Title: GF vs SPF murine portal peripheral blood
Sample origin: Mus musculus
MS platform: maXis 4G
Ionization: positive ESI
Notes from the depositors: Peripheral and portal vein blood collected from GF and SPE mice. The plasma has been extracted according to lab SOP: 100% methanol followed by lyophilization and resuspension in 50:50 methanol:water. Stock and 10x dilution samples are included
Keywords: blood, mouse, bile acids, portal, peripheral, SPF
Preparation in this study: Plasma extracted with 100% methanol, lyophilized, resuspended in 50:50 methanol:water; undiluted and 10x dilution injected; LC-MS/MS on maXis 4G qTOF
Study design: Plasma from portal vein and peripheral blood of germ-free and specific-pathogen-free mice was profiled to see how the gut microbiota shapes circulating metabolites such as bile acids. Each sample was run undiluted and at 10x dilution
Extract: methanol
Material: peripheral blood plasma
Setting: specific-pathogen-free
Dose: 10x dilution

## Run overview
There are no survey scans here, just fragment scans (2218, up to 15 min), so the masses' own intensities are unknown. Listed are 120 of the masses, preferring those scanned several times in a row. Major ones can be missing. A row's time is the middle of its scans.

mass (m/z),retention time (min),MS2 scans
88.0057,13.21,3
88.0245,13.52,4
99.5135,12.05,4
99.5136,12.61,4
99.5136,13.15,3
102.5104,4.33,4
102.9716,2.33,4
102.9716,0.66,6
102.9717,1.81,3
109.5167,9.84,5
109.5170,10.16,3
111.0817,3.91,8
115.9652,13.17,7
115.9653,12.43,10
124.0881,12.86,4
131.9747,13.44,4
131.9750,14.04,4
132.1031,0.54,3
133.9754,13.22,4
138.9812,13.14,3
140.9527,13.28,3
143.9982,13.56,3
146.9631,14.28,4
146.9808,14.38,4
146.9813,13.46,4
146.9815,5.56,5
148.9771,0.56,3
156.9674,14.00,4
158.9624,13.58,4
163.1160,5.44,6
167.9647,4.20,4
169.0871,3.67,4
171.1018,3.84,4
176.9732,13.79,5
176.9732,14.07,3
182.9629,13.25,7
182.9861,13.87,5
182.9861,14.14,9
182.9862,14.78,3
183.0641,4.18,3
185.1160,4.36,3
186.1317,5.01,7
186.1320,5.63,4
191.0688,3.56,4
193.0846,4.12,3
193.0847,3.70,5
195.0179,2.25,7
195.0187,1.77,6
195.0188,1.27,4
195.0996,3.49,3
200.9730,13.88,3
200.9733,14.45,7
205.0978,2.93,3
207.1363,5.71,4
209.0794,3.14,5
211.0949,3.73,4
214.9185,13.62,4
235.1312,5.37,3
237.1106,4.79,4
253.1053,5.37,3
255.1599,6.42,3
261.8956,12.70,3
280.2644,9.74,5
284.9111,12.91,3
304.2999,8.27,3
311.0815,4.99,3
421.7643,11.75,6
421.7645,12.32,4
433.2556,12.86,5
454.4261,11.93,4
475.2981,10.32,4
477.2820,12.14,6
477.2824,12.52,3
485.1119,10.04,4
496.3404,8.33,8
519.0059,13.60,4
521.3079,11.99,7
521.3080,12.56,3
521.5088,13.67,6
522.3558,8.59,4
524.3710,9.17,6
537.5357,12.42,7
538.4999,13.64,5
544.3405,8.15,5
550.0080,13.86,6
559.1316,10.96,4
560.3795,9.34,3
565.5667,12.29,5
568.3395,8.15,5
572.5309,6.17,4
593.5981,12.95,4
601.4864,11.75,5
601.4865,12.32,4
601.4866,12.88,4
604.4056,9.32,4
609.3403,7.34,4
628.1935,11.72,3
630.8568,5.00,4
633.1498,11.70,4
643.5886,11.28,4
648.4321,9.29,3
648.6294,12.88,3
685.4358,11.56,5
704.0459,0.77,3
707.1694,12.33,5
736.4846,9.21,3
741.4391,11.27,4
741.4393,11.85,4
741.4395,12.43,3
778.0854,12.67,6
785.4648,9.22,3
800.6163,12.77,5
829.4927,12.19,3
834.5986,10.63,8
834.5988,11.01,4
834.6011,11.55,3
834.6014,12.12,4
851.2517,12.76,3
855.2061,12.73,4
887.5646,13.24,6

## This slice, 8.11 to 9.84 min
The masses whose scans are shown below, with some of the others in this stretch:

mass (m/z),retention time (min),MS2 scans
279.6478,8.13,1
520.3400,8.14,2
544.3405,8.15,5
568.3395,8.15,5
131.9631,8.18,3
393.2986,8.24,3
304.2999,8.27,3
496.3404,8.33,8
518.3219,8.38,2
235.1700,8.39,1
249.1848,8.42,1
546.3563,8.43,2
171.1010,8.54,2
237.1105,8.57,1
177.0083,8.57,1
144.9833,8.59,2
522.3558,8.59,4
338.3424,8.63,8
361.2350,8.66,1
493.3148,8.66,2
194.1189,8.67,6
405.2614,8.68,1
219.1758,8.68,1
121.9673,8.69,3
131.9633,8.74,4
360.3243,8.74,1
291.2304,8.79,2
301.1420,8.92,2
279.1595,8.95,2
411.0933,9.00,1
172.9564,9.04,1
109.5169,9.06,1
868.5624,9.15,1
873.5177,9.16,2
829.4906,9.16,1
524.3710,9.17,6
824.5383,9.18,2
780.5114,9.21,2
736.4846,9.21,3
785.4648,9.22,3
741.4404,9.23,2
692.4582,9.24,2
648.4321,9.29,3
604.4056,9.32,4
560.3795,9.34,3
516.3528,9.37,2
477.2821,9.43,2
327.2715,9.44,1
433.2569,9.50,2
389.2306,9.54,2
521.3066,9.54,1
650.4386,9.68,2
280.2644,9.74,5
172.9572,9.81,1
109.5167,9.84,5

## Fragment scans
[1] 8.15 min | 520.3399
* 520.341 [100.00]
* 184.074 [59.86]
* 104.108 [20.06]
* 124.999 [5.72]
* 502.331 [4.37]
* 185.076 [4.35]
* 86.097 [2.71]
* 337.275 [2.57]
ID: Level 3: LPC 18:2 | C26H50NO7P | [M+H]+. Double-bond position and branching are not determined.
Fragment ions:
86.097 = C5H12N+
104.108 = C5H14NO+
184.074 = C5H15NO4P+
337.275 = C21H37O3+
502.331 = C26H49NO6P+
520.341 = C26H51NO7P+ (precursor)

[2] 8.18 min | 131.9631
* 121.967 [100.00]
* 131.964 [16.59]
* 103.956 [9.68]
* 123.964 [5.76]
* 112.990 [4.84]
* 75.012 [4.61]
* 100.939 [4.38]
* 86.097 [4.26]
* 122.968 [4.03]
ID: Reads as inorganic or metal-containing ion. (p = 0.80)

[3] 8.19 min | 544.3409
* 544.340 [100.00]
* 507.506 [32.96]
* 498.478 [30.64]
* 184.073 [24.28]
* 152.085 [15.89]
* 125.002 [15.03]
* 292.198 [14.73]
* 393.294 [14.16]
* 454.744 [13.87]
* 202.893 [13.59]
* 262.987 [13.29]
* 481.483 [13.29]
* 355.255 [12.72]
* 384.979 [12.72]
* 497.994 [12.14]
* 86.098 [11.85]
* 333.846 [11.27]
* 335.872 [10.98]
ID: Best ion formula, uncertain: C28H51NO7P+.

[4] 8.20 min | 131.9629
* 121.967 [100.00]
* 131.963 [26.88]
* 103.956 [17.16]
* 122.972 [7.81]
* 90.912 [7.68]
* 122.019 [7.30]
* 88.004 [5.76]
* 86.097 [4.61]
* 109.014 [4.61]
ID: Reads as inorganic or metal-containing ion. (p = 0.80)

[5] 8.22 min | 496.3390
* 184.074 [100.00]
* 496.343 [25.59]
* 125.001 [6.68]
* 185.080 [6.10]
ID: Composition C24H51NO7P+; not identified further. (p = 0.95). Class: Glycerophospholipids.
Fragment ions:
125.001 = C2H6O4P+
184.074 = C5H15NO4P+
496.343 = C24H51NO7P+ (precursor)

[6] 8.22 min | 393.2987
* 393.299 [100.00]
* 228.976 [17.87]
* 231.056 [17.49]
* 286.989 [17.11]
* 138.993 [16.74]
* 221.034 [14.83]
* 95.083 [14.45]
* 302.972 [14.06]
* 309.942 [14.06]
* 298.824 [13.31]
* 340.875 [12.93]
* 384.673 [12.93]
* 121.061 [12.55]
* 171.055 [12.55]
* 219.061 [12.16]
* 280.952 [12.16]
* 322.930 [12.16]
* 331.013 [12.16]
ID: Best ion formula, uncertain: C22H42NaO4+. Another ion of the same compound would help confirm this. Some main peaks are unassigned, so the spectrum may be mixed.

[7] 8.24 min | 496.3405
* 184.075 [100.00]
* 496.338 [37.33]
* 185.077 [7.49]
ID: Composition C24H51NO7P+; not identified further. This scan alone may not settle the call. (p = 0.97).
Fragment ions:
184.075 = C5H15NO4P+
496.338 = C24H51NO7P+ (precursor)

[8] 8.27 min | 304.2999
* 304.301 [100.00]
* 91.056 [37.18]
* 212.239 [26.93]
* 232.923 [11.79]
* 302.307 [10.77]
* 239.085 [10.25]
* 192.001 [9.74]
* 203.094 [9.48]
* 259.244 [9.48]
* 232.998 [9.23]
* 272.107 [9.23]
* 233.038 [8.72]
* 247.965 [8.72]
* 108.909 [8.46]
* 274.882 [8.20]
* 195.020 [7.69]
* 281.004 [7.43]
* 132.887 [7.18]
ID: Best ion formula, uncertain: C21H38N+.

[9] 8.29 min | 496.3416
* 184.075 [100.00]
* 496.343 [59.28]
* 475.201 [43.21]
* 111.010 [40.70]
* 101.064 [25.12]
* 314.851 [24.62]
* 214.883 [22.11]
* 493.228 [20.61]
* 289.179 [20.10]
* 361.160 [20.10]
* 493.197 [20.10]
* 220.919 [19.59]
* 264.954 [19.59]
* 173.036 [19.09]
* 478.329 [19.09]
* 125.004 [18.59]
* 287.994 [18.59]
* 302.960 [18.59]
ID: Best ion formula, uncertain: C24H51NO7P+. Some main peaks are unassigned, so the spectrum may be mixed.

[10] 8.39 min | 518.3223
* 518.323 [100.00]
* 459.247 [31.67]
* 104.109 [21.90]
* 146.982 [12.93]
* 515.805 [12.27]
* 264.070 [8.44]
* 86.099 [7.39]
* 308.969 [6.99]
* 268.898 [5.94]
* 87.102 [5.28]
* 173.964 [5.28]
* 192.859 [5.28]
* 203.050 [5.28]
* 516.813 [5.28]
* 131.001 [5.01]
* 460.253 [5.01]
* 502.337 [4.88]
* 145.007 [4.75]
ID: Composition C24H50NNaO7P+; not identified further.

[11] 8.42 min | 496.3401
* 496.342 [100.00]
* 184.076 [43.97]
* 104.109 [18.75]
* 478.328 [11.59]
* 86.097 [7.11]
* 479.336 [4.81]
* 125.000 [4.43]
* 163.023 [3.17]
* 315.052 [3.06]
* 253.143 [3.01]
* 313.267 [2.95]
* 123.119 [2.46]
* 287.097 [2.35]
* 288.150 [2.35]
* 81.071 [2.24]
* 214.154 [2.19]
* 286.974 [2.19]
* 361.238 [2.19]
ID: Composition C24H51NO7P+; not identified further.

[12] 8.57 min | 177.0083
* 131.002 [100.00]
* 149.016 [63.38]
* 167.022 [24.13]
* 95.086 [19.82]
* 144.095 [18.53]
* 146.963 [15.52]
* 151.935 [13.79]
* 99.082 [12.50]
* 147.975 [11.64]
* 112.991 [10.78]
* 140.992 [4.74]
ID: Reads as metal adduct ion. (p = 0.97)

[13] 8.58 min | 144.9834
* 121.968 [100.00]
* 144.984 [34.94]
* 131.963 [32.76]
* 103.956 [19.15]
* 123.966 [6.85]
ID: Likely chromium adduct ion: CrC2H7NO3+. This scan alone may not settle the call. (p = 0.75)

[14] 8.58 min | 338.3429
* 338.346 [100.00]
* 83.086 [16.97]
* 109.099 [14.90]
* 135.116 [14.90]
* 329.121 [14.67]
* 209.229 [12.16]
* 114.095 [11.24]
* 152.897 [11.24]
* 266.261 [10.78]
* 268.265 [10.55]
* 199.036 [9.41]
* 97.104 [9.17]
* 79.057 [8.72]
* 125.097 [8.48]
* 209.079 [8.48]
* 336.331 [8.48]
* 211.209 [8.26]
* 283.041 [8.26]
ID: Best ion formula, uncertain: C22H44NO+.

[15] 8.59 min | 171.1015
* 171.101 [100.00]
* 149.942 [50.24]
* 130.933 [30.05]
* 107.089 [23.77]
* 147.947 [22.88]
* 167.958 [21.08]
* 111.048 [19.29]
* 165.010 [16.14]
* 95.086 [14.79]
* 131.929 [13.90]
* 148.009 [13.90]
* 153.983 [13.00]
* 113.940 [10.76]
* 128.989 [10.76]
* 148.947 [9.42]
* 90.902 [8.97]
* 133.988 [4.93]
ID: Best ion formula, uncertain: C9H15O3+. The call may need more than this one scan. Some main peaks are unassigned, so the spectrum may be mixed.

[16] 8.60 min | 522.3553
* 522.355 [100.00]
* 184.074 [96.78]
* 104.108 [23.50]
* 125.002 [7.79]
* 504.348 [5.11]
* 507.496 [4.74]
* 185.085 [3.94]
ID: [M+H]+ of LPC 18:1, C26H52NO7P (rule-based lipid annotation).
Fragment ions:
104.108 = C5H14NO+
184.074 = C5H15NO4P+
504.348 = C26H51NO6P+
522.355 = C26H53NO7P+ (precursor)

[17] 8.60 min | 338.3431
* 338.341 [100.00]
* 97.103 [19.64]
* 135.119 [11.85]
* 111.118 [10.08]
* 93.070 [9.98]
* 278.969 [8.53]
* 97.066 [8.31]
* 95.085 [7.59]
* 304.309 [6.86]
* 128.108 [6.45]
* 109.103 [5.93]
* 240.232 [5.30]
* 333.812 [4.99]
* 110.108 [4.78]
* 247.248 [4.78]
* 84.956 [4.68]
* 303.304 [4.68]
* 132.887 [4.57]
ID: No confident match or formula.

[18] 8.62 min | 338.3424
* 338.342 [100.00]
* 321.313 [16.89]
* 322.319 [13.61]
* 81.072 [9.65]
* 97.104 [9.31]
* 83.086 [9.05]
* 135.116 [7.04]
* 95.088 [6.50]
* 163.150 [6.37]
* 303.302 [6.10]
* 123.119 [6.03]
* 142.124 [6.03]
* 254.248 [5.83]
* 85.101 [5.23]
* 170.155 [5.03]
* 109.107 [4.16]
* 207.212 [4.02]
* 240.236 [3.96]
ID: Composition C22H44NO+; not identified further.

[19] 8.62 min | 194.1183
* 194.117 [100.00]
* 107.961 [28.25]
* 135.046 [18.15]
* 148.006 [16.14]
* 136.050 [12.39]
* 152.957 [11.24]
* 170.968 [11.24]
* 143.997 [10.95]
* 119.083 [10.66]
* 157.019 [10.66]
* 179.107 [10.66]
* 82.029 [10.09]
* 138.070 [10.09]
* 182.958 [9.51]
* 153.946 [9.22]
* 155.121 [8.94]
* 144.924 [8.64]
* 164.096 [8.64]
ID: Mass differences fit C3H9N to 135.046.

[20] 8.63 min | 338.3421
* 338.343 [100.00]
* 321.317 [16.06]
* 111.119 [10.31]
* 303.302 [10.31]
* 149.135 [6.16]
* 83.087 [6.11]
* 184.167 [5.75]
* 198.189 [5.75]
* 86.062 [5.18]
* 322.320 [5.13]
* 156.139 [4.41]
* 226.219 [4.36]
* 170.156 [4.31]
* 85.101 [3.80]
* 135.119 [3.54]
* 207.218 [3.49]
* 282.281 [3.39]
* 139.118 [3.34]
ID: C22H44NO+; most likely C22H43NO as [M+H]+. No structure assigned.

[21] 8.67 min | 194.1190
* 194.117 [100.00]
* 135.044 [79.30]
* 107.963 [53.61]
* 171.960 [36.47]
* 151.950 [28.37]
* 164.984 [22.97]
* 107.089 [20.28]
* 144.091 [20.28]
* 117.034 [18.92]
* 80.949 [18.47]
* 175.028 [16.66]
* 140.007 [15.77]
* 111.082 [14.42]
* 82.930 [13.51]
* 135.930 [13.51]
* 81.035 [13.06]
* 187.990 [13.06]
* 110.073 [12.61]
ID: Unknown.

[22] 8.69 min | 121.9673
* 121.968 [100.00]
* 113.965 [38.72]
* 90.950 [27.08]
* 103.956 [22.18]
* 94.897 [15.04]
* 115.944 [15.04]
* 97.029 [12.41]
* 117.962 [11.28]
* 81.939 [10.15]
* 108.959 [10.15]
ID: Reads as inorganic or metal-containing ion. (p = 0.80)

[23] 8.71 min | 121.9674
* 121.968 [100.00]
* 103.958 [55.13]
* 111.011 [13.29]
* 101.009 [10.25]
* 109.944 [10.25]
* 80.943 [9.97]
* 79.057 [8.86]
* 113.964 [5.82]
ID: Reads as inorganic or metal-containing ion. (p = 0.65)

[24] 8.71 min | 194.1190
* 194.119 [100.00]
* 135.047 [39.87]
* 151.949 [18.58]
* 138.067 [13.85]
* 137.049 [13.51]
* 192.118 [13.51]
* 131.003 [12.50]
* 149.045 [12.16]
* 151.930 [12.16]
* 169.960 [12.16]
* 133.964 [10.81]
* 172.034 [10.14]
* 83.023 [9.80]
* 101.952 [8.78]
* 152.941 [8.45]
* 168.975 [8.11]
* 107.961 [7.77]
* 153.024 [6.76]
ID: Mass differences fit C3H9N to 135.047.

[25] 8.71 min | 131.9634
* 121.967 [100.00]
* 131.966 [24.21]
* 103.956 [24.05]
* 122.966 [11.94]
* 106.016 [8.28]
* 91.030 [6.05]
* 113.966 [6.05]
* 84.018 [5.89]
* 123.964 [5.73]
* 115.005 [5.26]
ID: Reads as inorganic or metal-containing ion. (p = 0.80)

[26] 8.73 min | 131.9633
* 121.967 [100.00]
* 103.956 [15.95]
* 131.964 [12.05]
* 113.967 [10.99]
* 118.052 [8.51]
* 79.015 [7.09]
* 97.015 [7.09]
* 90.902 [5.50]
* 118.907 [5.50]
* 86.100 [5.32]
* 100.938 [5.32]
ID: Reads as inorganic or metal-containing ion. (p = 0.80)

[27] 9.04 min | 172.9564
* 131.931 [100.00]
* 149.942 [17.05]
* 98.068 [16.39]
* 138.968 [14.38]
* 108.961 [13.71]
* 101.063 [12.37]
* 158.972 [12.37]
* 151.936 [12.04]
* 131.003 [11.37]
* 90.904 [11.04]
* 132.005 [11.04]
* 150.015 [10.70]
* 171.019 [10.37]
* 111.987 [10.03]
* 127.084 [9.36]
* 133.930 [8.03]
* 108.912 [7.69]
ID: Reads as inorganic or metal-containing ion. (p = 0.65)

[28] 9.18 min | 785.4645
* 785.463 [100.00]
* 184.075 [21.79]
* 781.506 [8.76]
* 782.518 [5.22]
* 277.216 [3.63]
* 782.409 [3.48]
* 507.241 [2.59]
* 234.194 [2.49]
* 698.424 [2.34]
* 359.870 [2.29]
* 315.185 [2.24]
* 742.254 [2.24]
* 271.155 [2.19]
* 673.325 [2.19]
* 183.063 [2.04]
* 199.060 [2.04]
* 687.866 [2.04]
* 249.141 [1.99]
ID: No confident match or formula.

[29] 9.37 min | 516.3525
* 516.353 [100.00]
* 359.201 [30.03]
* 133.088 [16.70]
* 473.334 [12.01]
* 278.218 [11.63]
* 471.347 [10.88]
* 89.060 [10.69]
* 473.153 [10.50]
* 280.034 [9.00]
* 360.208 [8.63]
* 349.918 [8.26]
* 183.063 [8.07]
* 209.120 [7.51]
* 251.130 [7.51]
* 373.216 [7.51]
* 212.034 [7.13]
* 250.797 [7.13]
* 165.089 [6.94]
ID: Not annotated.

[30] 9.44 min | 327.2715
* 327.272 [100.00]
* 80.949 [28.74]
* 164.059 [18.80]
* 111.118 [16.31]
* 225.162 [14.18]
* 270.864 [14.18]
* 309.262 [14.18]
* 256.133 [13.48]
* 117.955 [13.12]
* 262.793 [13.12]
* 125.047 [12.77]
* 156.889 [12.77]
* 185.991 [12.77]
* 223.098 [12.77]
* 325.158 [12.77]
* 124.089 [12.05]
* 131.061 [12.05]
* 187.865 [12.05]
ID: Mass differences fit H2O to 309.262.

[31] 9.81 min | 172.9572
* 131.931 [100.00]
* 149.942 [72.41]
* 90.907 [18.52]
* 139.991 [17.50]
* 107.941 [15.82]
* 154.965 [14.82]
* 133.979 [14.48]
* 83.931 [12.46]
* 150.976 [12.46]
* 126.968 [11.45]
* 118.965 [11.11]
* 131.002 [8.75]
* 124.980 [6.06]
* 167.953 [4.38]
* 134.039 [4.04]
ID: Reads as inorganic or metal-containing ion. (p = 0.80)

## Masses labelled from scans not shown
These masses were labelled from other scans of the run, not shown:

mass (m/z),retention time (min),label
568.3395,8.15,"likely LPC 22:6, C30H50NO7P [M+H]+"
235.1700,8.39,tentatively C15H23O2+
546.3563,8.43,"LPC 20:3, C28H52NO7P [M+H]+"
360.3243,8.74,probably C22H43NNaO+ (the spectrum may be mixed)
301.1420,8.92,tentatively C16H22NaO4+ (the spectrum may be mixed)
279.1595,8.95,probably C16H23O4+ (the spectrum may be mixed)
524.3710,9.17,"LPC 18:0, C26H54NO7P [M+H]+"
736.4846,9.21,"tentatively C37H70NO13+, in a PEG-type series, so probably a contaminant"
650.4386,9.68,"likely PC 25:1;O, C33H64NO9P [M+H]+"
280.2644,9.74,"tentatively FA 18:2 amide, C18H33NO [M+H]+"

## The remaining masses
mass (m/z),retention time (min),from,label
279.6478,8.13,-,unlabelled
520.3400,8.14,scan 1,"LPC 18:2, C26H50NO7P [M+H]+"
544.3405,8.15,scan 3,tentatively C28H51NO7P+
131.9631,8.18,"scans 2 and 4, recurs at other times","probably an inorganic or metal-containing ion (perhaps background, or a peak's tail)"
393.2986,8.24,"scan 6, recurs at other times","tentatively C22H42NaO4+ (the spectrum may be mixed) (perhaps background, or a peak's tail)"
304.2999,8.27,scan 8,tentatively C21H38N+
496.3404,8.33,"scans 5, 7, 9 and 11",C24H51NO7P+
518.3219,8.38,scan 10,probably C24H50NNaO7P+
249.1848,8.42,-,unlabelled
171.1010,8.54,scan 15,tentatively C9H15O3+ (the spectrum may be mixed)
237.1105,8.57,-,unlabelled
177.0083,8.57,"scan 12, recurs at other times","probably a metal adduct ion (perhaps background, or a peak's tail)"
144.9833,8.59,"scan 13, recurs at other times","probably a chromium adduct ion (perhaps background, or a peak's tail)"
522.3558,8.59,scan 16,"LPC 18:1, C26H52NO7P [M+H]+"
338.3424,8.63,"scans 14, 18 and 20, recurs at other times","probably C22H43NO [M+H]+ (perhaps background, or a peak's tail)"
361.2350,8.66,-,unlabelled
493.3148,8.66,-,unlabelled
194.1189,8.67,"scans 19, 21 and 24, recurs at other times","unlabelled (perhaps background, or a peak's tail)"
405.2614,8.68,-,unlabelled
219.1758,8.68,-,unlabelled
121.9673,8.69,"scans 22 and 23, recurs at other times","probably an inorganic or metal-containing ion (perhaps background, or a peak's tail)"
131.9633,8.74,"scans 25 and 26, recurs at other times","probably an inorganic or metal-containing ion (perhaps background, or a peak's tail)"
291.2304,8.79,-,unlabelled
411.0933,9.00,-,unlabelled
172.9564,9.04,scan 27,probably an inorganic or metal-containing ion
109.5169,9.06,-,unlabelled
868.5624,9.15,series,"probably a PEG-type polymer or detergent, in a series with steps of C2H4O"
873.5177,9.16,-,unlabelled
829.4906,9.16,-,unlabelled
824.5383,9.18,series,"probably a PEG-type polymer or detergent, in a series with steps of C2H4O"
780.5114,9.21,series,"probably a PEG-type polymer or detergent, in a series with steps of C2H4O"
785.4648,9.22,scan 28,unlabelled
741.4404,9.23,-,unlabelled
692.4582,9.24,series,"probably a PEG-type polymer or detergent, in a series with steps of C2H4O"
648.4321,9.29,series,"probably a PEG-type polymer or detergent, in a series with steps of C2H4O"
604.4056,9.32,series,"probably a PEG-type polymer or detergent, in a series with steps of C2H4O"
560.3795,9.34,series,"probably a PEG-type polymer or detergent, in a series with steps of C2H4O"
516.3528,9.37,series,"probably a PEG-type polymer or detergent, in a series with steps of C2H4O"
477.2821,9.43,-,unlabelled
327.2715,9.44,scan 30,unlabelled
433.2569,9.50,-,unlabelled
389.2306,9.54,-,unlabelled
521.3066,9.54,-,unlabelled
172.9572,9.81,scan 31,probably an inorganic or metal-containing ion
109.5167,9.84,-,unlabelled